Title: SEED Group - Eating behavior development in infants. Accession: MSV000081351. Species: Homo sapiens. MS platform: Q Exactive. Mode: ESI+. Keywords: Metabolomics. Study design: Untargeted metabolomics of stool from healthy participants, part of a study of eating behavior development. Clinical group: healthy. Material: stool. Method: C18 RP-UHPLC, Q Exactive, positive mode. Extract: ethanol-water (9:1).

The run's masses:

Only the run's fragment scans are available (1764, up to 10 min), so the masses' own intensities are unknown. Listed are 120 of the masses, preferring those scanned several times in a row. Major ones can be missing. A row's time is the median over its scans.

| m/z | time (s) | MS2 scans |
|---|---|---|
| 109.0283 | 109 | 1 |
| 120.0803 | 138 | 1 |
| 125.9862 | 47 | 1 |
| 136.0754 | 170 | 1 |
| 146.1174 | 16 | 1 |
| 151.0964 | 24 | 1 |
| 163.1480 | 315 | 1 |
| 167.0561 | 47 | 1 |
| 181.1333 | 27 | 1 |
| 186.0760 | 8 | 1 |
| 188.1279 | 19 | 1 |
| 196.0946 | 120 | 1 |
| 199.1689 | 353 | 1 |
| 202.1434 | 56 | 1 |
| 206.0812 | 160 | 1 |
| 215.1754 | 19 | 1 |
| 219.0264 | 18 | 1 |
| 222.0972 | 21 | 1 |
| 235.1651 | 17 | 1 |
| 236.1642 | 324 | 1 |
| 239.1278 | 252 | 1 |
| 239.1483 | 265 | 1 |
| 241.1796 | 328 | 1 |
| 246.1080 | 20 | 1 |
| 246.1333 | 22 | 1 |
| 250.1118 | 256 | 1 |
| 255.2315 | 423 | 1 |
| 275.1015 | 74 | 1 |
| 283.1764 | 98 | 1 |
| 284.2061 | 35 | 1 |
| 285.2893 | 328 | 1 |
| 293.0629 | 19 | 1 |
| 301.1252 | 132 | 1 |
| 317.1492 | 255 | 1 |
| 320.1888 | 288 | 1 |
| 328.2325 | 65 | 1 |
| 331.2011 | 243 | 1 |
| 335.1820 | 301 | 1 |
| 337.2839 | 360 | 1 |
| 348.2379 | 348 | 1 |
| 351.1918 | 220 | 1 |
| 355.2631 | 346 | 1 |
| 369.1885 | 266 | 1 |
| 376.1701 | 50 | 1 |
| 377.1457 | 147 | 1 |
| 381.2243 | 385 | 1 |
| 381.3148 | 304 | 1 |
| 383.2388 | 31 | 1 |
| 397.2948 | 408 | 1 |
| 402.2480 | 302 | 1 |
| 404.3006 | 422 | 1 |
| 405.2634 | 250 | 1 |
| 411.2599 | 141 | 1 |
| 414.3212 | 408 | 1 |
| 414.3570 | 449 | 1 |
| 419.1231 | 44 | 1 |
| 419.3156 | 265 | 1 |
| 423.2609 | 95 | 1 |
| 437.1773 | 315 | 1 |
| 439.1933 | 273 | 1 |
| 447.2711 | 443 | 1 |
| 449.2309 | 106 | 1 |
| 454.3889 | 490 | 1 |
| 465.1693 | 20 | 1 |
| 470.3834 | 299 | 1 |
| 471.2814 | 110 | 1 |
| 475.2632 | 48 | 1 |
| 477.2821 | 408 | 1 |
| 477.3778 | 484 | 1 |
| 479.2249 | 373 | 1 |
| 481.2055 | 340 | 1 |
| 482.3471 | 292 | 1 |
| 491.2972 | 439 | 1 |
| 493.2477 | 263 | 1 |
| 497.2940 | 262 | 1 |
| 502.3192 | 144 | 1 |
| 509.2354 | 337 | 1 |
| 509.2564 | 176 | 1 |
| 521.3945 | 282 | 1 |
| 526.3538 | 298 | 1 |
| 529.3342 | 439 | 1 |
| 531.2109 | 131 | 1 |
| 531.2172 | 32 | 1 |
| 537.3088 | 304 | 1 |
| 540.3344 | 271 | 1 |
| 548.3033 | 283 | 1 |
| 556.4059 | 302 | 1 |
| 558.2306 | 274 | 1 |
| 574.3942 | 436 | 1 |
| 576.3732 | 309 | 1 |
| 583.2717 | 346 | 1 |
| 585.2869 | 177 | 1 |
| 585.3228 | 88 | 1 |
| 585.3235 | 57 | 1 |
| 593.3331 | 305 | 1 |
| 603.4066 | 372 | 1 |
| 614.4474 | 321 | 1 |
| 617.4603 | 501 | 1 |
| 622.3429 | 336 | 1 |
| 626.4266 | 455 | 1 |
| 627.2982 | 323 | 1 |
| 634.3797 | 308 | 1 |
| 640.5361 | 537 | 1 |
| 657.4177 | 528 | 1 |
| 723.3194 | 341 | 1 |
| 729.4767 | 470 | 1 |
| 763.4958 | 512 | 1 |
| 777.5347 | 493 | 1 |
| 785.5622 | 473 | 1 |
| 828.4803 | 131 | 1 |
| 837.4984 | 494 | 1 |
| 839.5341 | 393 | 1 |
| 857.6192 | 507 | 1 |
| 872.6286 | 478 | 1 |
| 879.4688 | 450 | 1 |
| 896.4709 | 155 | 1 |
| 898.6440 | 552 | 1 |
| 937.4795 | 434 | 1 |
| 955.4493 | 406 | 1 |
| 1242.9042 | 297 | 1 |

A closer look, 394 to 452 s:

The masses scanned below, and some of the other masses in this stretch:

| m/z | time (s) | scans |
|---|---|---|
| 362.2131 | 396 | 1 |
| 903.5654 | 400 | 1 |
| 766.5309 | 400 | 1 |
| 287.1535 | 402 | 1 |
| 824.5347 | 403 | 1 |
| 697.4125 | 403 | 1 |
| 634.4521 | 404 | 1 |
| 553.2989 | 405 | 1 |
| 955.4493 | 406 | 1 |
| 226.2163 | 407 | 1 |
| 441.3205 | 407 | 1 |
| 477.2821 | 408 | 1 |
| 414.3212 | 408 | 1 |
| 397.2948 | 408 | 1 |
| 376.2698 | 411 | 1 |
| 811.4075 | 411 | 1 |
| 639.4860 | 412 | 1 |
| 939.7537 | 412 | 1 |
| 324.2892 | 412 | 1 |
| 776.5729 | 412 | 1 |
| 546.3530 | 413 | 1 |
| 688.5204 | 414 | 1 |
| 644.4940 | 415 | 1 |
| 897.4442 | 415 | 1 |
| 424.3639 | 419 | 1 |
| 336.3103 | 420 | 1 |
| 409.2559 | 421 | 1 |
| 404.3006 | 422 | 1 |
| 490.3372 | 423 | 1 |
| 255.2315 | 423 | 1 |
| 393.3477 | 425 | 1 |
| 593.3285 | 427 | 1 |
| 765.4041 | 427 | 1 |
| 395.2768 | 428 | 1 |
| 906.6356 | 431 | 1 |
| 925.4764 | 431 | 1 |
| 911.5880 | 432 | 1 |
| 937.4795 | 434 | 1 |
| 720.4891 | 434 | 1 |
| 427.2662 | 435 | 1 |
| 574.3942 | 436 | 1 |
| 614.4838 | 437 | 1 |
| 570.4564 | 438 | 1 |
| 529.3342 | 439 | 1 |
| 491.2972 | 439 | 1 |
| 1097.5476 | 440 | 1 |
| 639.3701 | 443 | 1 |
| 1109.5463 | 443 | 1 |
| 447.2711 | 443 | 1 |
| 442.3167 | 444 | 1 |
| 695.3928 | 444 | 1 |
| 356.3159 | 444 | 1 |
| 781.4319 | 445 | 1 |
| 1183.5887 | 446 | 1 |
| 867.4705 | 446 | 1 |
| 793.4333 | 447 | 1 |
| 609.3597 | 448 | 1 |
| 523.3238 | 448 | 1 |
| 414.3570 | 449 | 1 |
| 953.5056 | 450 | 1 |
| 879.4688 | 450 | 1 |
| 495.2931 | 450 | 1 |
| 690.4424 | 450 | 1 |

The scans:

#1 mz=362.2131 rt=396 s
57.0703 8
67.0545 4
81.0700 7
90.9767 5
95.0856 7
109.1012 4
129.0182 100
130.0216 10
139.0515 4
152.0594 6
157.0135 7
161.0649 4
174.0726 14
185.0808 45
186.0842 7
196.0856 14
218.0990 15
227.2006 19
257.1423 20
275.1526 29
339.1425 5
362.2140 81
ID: Fragments with one fitting formula: 157.0135 C6H5O5+, 95.0856 C7H11+, 81.0700 C6H9+, 57.0703 C4H9+.

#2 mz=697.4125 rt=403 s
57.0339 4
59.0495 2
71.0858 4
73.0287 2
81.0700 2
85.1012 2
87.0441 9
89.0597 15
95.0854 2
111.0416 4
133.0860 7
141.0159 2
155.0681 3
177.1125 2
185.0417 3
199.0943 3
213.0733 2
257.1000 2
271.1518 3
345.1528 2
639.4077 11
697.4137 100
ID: [M+Na]+ of C35H62O12; best candidate, uncertain: CCCCCCCCCc1ccc(OCCOCCOCCOCCOCCOCCOCCOCCOCCOCC(=O)O)cc1. Confidence 0.59.
Peak formulas, by exact mass:
- m/z 697.4137 C35H62NaO12+ precursor
- m/z 271.1518 C12H24NaO5+
- m/z 257.1000 C10H18NaO6+
- m/z 213.0733 C8H14NaO5+
- m/z 199.0943 C8H16NaO4+
- m/z 185.0417 C6H10NaO5+
- m/z 177.1125 C8H17O4+
- m/z 155.0681 C6H12NaO3+
- m/z 141.0159 C4H6NaO4+
- m/z 111.0416 C4H8NaO2+
- m/z 95.0854 C7H11+
- m/z 89.0597 C4H9O2+
- m/z 87.0441 C4H7O2+
- m/z 85.1012 C6H13+
- m/z 81.0700 C6H9+
- m/z 73.0287 C3H5O2+
- m/z 71.0858 C5H11+
- m/z 59.0495 C3H7O+
- m/z 57.0339 C3H5O+
Ranked candidates for C35H62O12 [M+Na]+:
- 0.59 CCCCCCCCCc1ccc(OCCOCCOCCOCCOCCOCCOCCOCCOCCOCC(=O)O)cc1
- 0.41 something else

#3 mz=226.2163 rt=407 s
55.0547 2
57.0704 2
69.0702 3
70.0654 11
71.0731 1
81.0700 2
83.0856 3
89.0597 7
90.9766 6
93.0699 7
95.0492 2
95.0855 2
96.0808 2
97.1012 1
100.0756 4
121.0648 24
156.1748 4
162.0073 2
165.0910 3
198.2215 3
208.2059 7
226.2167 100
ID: Composition C14H28NO+; not identified further. Confidence 0.97.
Peak formulas, by exact mass:
- m/z 226.2167 C14H28NO+ precursor
- m/z 208.2059 C14H26N+ (H2O lost)
- m/z 198.2215 C13H28N+ (CO lost)
- m/z 156.1748 C10H22N+ (C4H6O lost)
- m/z 100.0756 C5H10NO+
- m/z 97.1012 C7H13+
- m/z 96.0808 C6H10N+
- m/z 95.0855 C7H11+
- m/z 95.0492 C6H7O+
- m/z 93.0699 C7H9+
- m/z 83.0856 C6H11+
- m/z 81.0700 C6H9+
- m/z 70.0654 C4H8N+
- m/z 69.0702 C5H9+
- m/z 57.0704 C4H9+
- m/z 55.0547 C4H7+

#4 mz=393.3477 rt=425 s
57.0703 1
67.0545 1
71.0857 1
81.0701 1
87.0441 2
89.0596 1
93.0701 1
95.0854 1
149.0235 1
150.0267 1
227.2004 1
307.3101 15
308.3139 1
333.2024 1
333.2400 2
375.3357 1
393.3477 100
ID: Ion formula probably C24H45N2O2+. This scan alone may not settle the call. Confidence 0.89.
Peak formulas, by exact mass:
- m/z 393.3477 C24H45N2O2+ precursor
- m/z 375.3357 C24H43N2O+ (H2O lost)
- m/z 307.3101 C20H39N2+ (C4H6O2 lost)
- m/z 227.2004 C14H27O2+
- m/z 95.0854 C7H11+
- m/z 87.0441 C4H7O2+
- m/z 81.0701 C6H9+
- m/z 71.0857 C5H11+
- m/z 57.0703 C4H9+

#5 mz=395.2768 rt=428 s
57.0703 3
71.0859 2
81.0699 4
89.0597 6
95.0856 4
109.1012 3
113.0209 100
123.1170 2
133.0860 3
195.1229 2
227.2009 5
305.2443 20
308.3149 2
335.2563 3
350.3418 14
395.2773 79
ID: Ion formula probably C21H40NaO5+. Confidence 0.51.
Peak formulas, by exact mass:
- m/z 395.2773 C21H40NaO5+ precursor
- m/z 305.2443 C18H34NaO2+ (C3H6O3 lost)
- m/z 227.2009 C14H27O2+
- m/z 113.0209 C3H6NaO3+

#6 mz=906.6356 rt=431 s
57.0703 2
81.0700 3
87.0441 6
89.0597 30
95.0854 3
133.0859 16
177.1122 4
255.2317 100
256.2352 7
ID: [M+NH4]+ of C44H88O17; probably CCCCCCCCCCCCCC(=O)OCCOCCOCCOCCOCCOCCOCCOCCOCCOCCOCCOCCOCCOCCOCCO or a near isomer. Confidence 0.76. Class: Fatty Acyls.
Peak formulas, by exact mass:
- m/z 255.2317 C16H31O2+
- m/z 89.0597 C4H9O2+
- m/z 87.0441 C4H7O2+

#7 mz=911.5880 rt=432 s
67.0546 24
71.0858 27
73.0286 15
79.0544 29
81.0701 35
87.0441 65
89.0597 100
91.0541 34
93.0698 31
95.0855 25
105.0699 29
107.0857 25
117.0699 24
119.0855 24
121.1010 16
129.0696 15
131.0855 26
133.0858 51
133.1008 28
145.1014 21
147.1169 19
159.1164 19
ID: Appears at about the same time as scan 6, and together they fit one molecule, C44H88O17, as [M+NH4]+ there and [M+Na]+ here. [M+Na]+ of C44H88O17; probably CCCCCCCCCCCCCC(=O)OCCOCCOCCOCCOCCOCCOCCOCCOCCOCCOCCOCCOCCOCCOCCO or a near isomer. Confidence 0.70. Class: Fatty Acyls. This ion alone may not settle the call.
Peak formulas, by exact mass:
- m/z 159.1164 C12H15+
- m/z 147.1169 C11H15+
- m/z 145.1014 C11H13+
- m/z 131.0855 C10H11+
- m/z 129.0696 C10H9+
- m/z 121.1010 C9H13+
- m/z 119.0855 C9H11+
- m/z 117.0699 C9H9+
- m/z 107.0857 C8H11+
- m/z 105.0699 C8H9+
- m/z 95.0855 C7H11+
- m/z 93.0698 C7H9+
- m/z 91.0541 C7H7+
- m/z 89.0597 C4H9O2+
- m/z 87.0441 C4H7O2+
- m/z 81.0701 C6H9+
- m/z 79.0544 C6H7+
- m/z 73.0286 C3H5O2+
- m/z 71.0858 C5H11+
- m/z 67.0546 C5H7+

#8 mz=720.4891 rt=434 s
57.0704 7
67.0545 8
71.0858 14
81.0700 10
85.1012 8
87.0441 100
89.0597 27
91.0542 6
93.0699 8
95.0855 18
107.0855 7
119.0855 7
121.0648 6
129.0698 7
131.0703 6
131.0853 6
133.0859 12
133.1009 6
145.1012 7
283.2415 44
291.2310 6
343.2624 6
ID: [M+NH4]+ of C37H66O12; best candidate, uncertain: CCCCCCCCCc1ccc(OCCOCCOCCOCCOCCOCCOCCOCCOCCOCCOC(C)=O)cc1. This scan alone may not settle the call. Confidence 0.63.
Peak formulas, by exact mass:
- m/z 343.2624 C23H35O2+
- m/z 291.2310 C19H31O2+
- m/z 283.2415 C21H31+
- m/z 145.1012 C11H13+
- m/z 131.0853 C10H11+
- m/z 131.0703 C6H11O3+
- m/z 129.0698 C10H9+
- m/z 121.0648 C8H9O+
- m/z 119.0855 C9H11+
- m/z 107.0855 C8H11+
- m/z 95.0855 C7H11+
- m/z 93.0699 C7H9+
- m/z 91.0542 C7H7+
- m/z 89.0597 C4H9O2+
- m/z 87.0441 C4H7O2+
- m/z 85.1012 C6H13+
- m/z 81.0700 C6H9+
- m/z 71.0858 C5H11+
- m/z 67.0545 C5H7+
- m/z 57.0704 C4H9+
Ranked candidates for C37H66O12 [M+NH4]+:
- 0.63 CCCCCCCCCc1ccc(OCCOCCOCCOCCOCCOCCOCCOCCOCCOCCOC(C)=O)cc1
- 0.37 something else

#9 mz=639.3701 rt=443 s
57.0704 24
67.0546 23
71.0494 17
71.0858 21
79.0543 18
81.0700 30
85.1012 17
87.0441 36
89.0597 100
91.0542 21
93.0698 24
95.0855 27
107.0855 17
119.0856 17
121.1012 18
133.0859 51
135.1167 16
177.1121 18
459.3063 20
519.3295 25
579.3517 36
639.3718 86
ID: Neutral losses: C6H12O6 to 459.3063. Fragments with one fitting formula: 135.1167 C10H15+, 121.1012 C9H13+, 119.0856 C9H11+, 107.0855 C8H11+, 95.0855 C7H11+, 93.0698 C7H9+, 91.0542 C7H7+, 89.0597 C4H9O2+, 87.0441 C4H7O2+, 85.1012 C6H13+, 81.0700 C6H9+, 79.0543 C6H7+, 71.0858 C5H11+, 71.0494 C4H7O+, 67.0546 C5H7+, 57.0704 C4H9+. Formula candidates: C32H56NaO11+, score 0.21.

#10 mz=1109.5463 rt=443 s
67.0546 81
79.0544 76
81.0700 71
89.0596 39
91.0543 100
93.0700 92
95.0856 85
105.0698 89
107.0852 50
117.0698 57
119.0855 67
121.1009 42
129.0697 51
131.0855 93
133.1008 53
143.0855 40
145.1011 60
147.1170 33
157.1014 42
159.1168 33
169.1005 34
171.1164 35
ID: Fragments with one fitting formula: 171.1164 C13H15+, 169.1005 C13H13+, 159.1168 C12H15+, 157.1014 C12H13+, 147.1170 C11H15+, 145.1011 C11H13+, 143.0855 C11H11+, 131.0855 C10H11+, 129.0697 C10H9+, 121.1009 C9H13+, 119.0855 C9H11+, 117.0698 C9H9+, 107.0852 C8H11+, 105.0698 C8H9+, 95.0856 C7H11+, 93.0700 C7H9+, 91.0543 C7H7+, 89.0596 C4H9O2+, 81.0700 C6H9+, 79.0544 C6H7+, 67.0546 C5H7+.

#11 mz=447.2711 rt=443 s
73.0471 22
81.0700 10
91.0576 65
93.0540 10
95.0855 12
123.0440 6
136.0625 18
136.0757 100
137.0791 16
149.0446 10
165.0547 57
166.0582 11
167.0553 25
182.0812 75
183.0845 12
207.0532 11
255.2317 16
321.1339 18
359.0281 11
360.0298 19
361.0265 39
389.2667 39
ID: Fragments with one fitting formula: 149.0446 C5H9O5+, 136.0757 C8H10NO+, 123.0440 C7H7O2+, 95.0855 C7H11+, 93.0540 C3H9O3+, 81.0700 C6H9+.

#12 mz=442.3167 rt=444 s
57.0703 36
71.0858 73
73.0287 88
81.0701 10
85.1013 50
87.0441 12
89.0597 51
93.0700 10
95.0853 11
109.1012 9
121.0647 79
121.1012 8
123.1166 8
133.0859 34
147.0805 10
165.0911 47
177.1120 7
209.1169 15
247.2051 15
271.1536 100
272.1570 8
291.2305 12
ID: Ion C24H44NO6+, likely [M+NH4]+ of C24H40O6; structure open. Confidence 0.89.
Peak formulas, by exact mass:
- m/z 291.2305 C19H31O2+
- m/z 271.1536 C14H23O5+
- m/z 247.2051 C17H27O+
- m/z 209.1169 C12H17O3+
- m/z 165.0911 C10H13O2+
- m/z 147.0805 C10H11O+
- m/z 123.1166 C9H15+
- m/z 121.1012 C9H13+
- m/z 121.0647 C8H9O+
- m/z 109.1012 C8H13+
- m/z 95.0853 C7H11+
- m/z 93.0700 C7H9+
- m/z 87.0441 C4H7O2+
- m/z 85.1013 C6H13+
- m/z 81.0701 C6H9+
- m/z 73.0287 C3H5O2+
- m/z 71.0858 C5H11+
- m/z 57.0703 C4H9+

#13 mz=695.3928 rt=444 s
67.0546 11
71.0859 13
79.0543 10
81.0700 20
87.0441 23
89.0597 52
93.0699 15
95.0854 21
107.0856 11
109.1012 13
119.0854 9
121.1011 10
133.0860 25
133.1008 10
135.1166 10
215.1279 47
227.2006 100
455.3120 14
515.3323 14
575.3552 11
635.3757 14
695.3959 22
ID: Fragments with one fitting formula: 135.1166 C10H15+, 121.1011 C9H13+, 119.0854 C9H11+, 109.1012 C8H13+, 107.0856 C8H11+, 95.0854 C7H11+, 93.0699 C7H9+, 89.0597 C4H9O2+, 87.0441 C4H7O2+, 81.0700 C6H9+, 79.0543 C6H7+, 71.0859 C5H11+, 67.0546 C5H7+.

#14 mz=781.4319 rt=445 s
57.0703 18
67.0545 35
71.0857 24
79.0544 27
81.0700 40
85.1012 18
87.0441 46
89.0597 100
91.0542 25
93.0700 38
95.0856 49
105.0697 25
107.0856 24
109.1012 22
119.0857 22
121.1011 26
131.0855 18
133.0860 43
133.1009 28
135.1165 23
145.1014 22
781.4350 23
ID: Fragments with one fitting formula: 145.1014 C11H13+, 135.1165 C10H15+, 131.0855 C10H11+, 121.1011 C9H13+, 119.0857 C9H11+, 109.1012 C8H13+, 107.0856 C8H11+, 105.0697 C8H9+, 95.0856 C7H11+, 93.0700 C7H9+, 91.0542 C7H7+, 89.0597 C4H9O2+, 87.0441 C4H7O2+, 85.1012 C6H13+, 81.0700 C6H9+, 79.0544 C6H7+, 71.0857 C5H11+, 67.0545 C5H7+, 57.0703 C4H9+.

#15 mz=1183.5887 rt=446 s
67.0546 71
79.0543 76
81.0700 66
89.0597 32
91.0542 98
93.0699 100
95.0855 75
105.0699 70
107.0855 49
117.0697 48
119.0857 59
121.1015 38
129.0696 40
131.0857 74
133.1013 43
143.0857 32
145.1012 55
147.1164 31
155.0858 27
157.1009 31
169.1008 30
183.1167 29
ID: Fragments with one fitting formula: 169.1008 C13H13+, 157.1009 C12H13+, 155.0858 C12H11+, 147.1164 C11H15+, 145.1012 C11H13+, 143.0857 C11H11+, 131.0857 C10H11+, 129.0696 C10H9+, 121.1015 C9H13+, 119.0857 C9H11+, 117.0697 C9H9+, 107.0855 C8H11+, 105.0699 C8H9+, 95.0855 C7H11+, 93.0699 C7H9+, 91.0542 C7H7+, 89.0597 C4H9O2+, 81.0700 C6H9+, 79.0543 C6H7+, 67.0546 C5H7+.

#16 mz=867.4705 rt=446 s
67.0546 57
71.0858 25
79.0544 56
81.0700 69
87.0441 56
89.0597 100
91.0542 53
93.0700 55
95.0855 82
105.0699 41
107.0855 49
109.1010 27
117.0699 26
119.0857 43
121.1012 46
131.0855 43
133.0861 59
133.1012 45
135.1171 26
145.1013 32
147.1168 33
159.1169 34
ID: Ion C43H72NaO16+, likely [M+Na]+ of C43H72O16; structure open. This ion alone may not settle the call. Confidence 0.71.
Peak formulas, by exact mass:
- m/z 159.1169 C12H15+
- m/z 147.1168 C11H15+
- m/z 145.1013 C11H13+
- m/z 135.1171 C10H15+
- m/z 131.0855 C10H11+
- m/z 121.1012 C9H13+
- m/z 119.0857 C9H11+
- m/z 117.0699 C9H9+
- m/z 109.1010 C8H13+
- m/z 107.0855 C8H11+
- m/z 105.0699 C8H9+
- m/z 95.0855 C7H11+
- m/z 93.0700 C7H9+
- m/z 91.0542 C7H7+
- m/z 89.0597 C4H9O2+
- m/z 87.0441 C4H7O2+
- m/z 81.0700 C6H9+
- m/z 79.0544 C6H7+
- m/z 71.0858 C5H11+
- m/z 67.0546 C5H7+

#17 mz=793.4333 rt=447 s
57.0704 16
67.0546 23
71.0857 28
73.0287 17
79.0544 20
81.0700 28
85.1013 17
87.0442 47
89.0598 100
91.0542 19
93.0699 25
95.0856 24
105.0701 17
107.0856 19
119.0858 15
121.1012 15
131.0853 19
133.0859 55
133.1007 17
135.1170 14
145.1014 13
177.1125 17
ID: Fragments with one fitting formula: 145.1014 C11H13+, 135.1170 C10H15+, 131.0853 C10H11+, 121.1012 C9H13+, 119.0858 C9H11+, 107.0856 C8H11+, 105.0701 C8H9+, 95.0856 C7H11+, 93.0699 C7H9+, 91.0542 C7H7+, 89.0598 C4H9O2+, 87.0442 C4H7O2+, 85.1013 C6H13+, 81.0700 C6H9+, 79.0544 C6H7+, 73.0287 C3H5O2+, 71.0857 C5H11+, 67.0546 C5H7+, 57.0704 C4H9+.

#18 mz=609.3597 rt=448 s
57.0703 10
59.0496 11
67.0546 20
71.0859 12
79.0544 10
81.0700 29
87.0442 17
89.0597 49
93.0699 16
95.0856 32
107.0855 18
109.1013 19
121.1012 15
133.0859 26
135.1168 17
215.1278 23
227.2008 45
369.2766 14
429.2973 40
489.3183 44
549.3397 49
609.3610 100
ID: Neutral losses: C2H4O2 to 549.3397, C6H12O6 to 429.2973. Fragments with one fitting formula: 135.1168 C10H15+, 121.1012 C9H13+, 109.1013 C8H13+, 107.0855 C8H11+, 95.0856 C7H11+, 93.0699 C7H9+, 89.0597 C4H9O2+, 87.0442 C4H7O2+, 81.0700 C6H9+, 79.0544 C6H7+, 71.0859 C5H11+, 67.0546 C5H7+, 59.0496 C3H7O+, 57.0703 C4H9+. Formula candidates: C31H54NaO10+, score 0.26.

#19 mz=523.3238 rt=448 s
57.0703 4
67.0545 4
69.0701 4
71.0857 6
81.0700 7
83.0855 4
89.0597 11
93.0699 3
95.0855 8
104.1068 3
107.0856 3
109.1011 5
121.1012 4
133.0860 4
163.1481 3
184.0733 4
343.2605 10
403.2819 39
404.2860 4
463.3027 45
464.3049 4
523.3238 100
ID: Ion C27H48NaO8+, likely [M+Na]+ of C27H48O8; structure open. Confidence 0.98.
Peak formulas, by exact mass:
- m/z 523.3238 C27H48NaO8+ precursor
- m/z 463.3027 C25H44NaO6+ (C2H4O2 lost)
- m/z 403.2819 C23H40NaO4+
- m/z 343.2605 C21H36NaO2+
- m/z 163.1481 C12H19+
- m/z 121.1012 C9H13+
- m/z 109.1011 C8H13+
- m/z 107.0856 C8H11+
- m/z 95.0855 C7H11+
- m/z 93.0699 C7H9+
- m/z 83.0855 C6H11+
- m/z 81.0700 C6H9+
- m/z 71.0857 C5H11+
- m/z 69.0701 C5H9+
- m/z 67.0545 C5H7+
- m/z 57.0703 C4H9+
Ranked candidates for C27H48O8 [M+Na]+:
- 0.12 2,3-diacetyloxypropyl 12-acetyloxyoctadecanoate, CCCCCCC(CCCCCCCCCCC(=O)OCC(COC(C)=O)OC(C)=O)OC(C)=O
- 0.88 something else

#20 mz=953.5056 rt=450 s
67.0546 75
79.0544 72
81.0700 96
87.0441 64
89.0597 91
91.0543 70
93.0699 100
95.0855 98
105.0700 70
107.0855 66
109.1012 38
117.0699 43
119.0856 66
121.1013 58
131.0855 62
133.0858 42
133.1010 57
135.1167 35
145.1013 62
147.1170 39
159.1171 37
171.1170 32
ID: Ion formula probably C47H78NaO18+. This ion alone may not settle the call. Confidence 0.73.
Peak formulas, by exact mass:
- m/z 171.1170 C13H15+
- m/z 159.1171 C12H15+
- m/z 147.1170 C11H15+
- m/z 145.1013 C11H13+
- m/z 135.1167 C10H15+
- m/z 131.0855 C10H11+
- m/z 121.1013 C9H13+
- m/z 119.0856 C9H11+
- m/z 117.0699 C9H9+
- m/z 109.1012 C8H13+
- m/z 107.0855 C8H11+
- m/z 105.0700 C8H9+
- m/z 95.0855 C7H11+
- m/z 93.0699 C7H9+
- m/z 91.0543 C7H7+
- m/z 89.0597 C4H9O2+
- m/z 87.0441 C4H7O2+
- m/z 81.0700 C6H9+
- m/z 79.0544 C6H7+
- m/z 67.0546 C5H7+

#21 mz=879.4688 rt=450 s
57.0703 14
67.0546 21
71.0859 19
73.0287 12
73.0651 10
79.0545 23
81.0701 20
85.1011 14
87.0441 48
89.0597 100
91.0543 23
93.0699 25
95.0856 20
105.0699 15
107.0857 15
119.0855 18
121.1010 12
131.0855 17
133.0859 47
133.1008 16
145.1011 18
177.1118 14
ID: Ion formula probably C44H72NaO16+. This ion alone may not settle the call. Confidence 0.53.
Peak formulas, by exact mass:
- m/z 177.1118 C8H17O4+
- m/z 145.1011 C11H13+
- m/z 131.0855 C10H11+
- m/z 121.1010 C9H13+
- m/z 119.0855 C9H11+
- m/z 107.0857 C8H11+
- m/z 105.0699 C8H9+
- m/z 95.0856 C7H11+
- m/z 93.0699 C7H9+
- m/z 91.0543 C7H7+
- m/z 89.0597 C4H9O2+
- m/z 87.0441 C4H7O2+
- m/z 85.1011 C6H13+
- m/z 81.0701 C6H9+
- m/z 79.0545 C6H7+
- m/z 73.0651 C4H9O+
- m/z 73.0287 C3H5O2+
- m/z 71.0859 C5H11+
- m/z 67.0546 C5H7+
- m/z 57.0703 C4H9+

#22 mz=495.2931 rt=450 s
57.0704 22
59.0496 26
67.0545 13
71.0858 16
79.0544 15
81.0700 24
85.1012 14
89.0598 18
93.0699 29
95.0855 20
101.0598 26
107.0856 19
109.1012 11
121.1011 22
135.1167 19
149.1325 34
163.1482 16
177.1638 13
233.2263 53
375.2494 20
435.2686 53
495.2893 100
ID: Fragments with one fitting formula: 163.1482 C12H19+, 149.1325 C11H17+, 135.1167 C10H15+, 121.1011 C9H13+, 109.1012 C8H13+, 107.0856 C8H11+, 101.0598 C5H9O2+, 95.0855 C7H11+, 93.0699 C7H9+, 89.0598 C4H9O2+, 85.1012 C6H13+, 81.0700 C6H9+, 79.0544 C6H7+, 71.0858 C5H11+, 67.0545 C5H7+, 59.0496 C3H7O+, 57.0704 C4H9+.

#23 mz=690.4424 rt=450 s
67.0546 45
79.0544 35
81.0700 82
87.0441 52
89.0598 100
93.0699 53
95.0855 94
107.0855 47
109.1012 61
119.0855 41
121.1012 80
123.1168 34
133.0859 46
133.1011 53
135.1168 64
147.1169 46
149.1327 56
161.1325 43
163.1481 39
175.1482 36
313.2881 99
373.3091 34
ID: Formula candidates: C35H64NO12+, score 0.60. The first would be C35H60O12 as [M+NH4]+. Assuming C35H64NO12+: assigned product ions: 373.3091 C25H41O2+, 313.2881 C23H37+, 175.1482 C13H19+, 163.1481 C12H19+, 161.1325 C12H17+, 149.1327 C11H17+, 147.1169 C11H15+, 135.1168 C10H15+, 123.1168 C9H15+, 121.1012 C9H13+, 119.0855 C9H11+, 109.1012 C8H13+, 107.0855 C8H11+, 95.0855 C7H11+, 93.0699 C7H9+, 89.0598 C4H9O2+, 87.0441 C4H7O2+, 81.0700 C6H9+, 79.0544 C6H7+, 67.0546 C5H7+.

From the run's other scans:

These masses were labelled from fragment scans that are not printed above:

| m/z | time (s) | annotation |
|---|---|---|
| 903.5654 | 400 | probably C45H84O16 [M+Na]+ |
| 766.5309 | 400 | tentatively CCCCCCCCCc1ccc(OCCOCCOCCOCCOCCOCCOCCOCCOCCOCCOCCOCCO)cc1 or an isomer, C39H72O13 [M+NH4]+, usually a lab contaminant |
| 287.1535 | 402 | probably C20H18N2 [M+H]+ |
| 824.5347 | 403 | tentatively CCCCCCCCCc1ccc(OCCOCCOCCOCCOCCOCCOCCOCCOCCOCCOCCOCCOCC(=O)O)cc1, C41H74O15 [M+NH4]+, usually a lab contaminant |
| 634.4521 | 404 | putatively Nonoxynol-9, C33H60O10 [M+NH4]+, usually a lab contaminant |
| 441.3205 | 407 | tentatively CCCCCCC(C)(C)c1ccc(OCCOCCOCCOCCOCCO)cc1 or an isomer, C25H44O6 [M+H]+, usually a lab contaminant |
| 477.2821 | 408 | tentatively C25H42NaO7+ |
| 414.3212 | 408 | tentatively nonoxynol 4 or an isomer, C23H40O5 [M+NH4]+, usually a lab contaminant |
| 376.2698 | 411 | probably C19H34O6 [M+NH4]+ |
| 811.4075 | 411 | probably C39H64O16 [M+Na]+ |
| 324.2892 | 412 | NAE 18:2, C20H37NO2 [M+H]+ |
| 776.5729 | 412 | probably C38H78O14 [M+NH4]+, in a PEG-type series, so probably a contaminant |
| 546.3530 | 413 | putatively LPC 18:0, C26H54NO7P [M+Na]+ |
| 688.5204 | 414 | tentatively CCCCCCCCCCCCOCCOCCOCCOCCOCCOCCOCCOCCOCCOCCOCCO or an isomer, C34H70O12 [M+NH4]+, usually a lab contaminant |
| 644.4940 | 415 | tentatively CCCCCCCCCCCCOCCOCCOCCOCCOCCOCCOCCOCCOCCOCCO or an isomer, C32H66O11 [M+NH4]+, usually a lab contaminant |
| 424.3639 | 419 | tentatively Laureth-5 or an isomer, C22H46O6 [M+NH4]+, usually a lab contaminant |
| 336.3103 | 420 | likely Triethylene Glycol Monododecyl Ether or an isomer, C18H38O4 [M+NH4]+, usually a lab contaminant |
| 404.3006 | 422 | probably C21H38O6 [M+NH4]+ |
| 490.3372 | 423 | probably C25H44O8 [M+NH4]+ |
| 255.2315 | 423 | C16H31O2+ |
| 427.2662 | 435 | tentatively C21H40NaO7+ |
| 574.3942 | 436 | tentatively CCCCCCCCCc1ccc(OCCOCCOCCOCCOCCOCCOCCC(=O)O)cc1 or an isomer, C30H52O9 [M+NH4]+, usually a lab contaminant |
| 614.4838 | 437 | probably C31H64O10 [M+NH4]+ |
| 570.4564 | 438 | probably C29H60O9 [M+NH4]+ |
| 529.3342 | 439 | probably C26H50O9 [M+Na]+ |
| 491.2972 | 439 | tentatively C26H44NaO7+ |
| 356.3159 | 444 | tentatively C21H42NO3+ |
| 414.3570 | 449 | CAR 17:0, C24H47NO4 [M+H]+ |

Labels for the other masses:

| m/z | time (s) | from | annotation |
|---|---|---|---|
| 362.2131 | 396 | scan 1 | not assigned |
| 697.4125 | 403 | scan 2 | tentatively CCCCCCCCCc1ccc(OCCOCCOCCOCCOCCOCCOCCOCCOCCOCC(=O)O)cc1, C35H62O12 [M+Na]+, usually a lab contaminant |
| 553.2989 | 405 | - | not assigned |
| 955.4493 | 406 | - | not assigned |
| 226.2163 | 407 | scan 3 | C14H28NO+ |
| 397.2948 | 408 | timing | probably [M+H]+ of the molecule that gives 414.3212 (tentatively nonoxynol 4 or an isomer), usually a lab contaminant |
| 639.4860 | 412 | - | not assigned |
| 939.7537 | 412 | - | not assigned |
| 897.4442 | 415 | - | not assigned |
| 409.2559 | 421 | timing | probably [M+Na]+ of the molecule that gives 404.3006 (C21H38O6) |
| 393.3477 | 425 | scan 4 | tentatively C24H45N2O2+ |
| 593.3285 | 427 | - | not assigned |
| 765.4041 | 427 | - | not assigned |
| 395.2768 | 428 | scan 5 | tentatively C21H40NaO5+ |
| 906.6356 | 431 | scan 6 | likely CCCCCCCCCCCCCC(=O)OCCOCCOCCOCCOCCOCCOCCOCCOCCOCCOCCOCCOCCOCCOCCO or an isomer, C44H88O17 [M+NH4]+, usually a lab contaminant |
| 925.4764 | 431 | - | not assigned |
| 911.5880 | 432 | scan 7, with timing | probably [M+Na]+ of the molecule that gives 906.6356 (C44H88O17), usually a lab contaminant |
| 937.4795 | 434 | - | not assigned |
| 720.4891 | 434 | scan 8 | tentatively CCCCCCCCCc1ccc(OCCOCCOCCOCCOCCOCCOCCOCCOCCOCCOC(C)=O)cc1, C37H66O12 [M+NH4]+, usually a lab contaminant |
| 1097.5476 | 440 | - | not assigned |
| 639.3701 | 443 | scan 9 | not assigned |
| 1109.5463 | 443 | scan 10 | not assigned |
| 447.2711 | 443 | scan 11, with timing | probably [M+Na]+ of the molecule that gives 442.3167 (C24H40O6), in a PEG-type series, so probably a contaminant |
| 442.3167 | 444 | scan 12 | probably C24H40O6 [M+NH4]+, in a PEG-type series, so probably a contaminant |
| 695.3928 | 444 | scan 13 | not assigned |
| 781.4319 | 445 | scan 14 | not assigned |
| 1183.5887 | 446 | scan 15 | not assigned |
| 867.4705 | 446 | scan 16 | probably C43H72O16 [M+Na]+ |
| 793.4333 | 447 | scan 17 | not assigned |
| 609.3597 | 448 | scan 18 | not assigned |
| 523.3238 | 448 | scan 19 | probably C27H48O8 [M+Na]+ |
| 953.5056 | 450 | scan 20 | tentatively C47H78NaO18+ |
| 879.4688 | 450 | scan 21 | tentatively C44H72NaO16+ |
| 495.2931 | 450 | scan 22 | not assigned |
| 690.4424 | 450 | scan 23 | not assigned |

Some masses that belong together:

- At 408 s, 2 masses probably come from one molecule, tentatively nonoxynol 4 or an isomer (C23H40O5), usually a lab contaminant: 414.3212 [M+NH4]+ and 397.2948 [M+H]+.
- At 422 s, 2 masses probably come from one molecule, C21H38O6: 404.3006 [M+NH4]+ and 409.2559 [M+Na]+.
- At 431 s, 2 masses probably come from one molecule, likely CCCCCCCCCCCCCC(=O)OCCOCCOCCOCCOCCOCCOCCOCCOCCOCCOCCOCCOCCOCCOCCO or an isomer (C44H88O17), usually a lab contaminant: 906.6356 [M+NH4]+ and 911.5880 [M+Na]+.
- At 444 s, 2 masses probably come from one molecule, C24H40O6, in a PEG-type series, so probably a contaminant: 442.3167 [M+NH4]+ and 447.2711 [M+Na]+.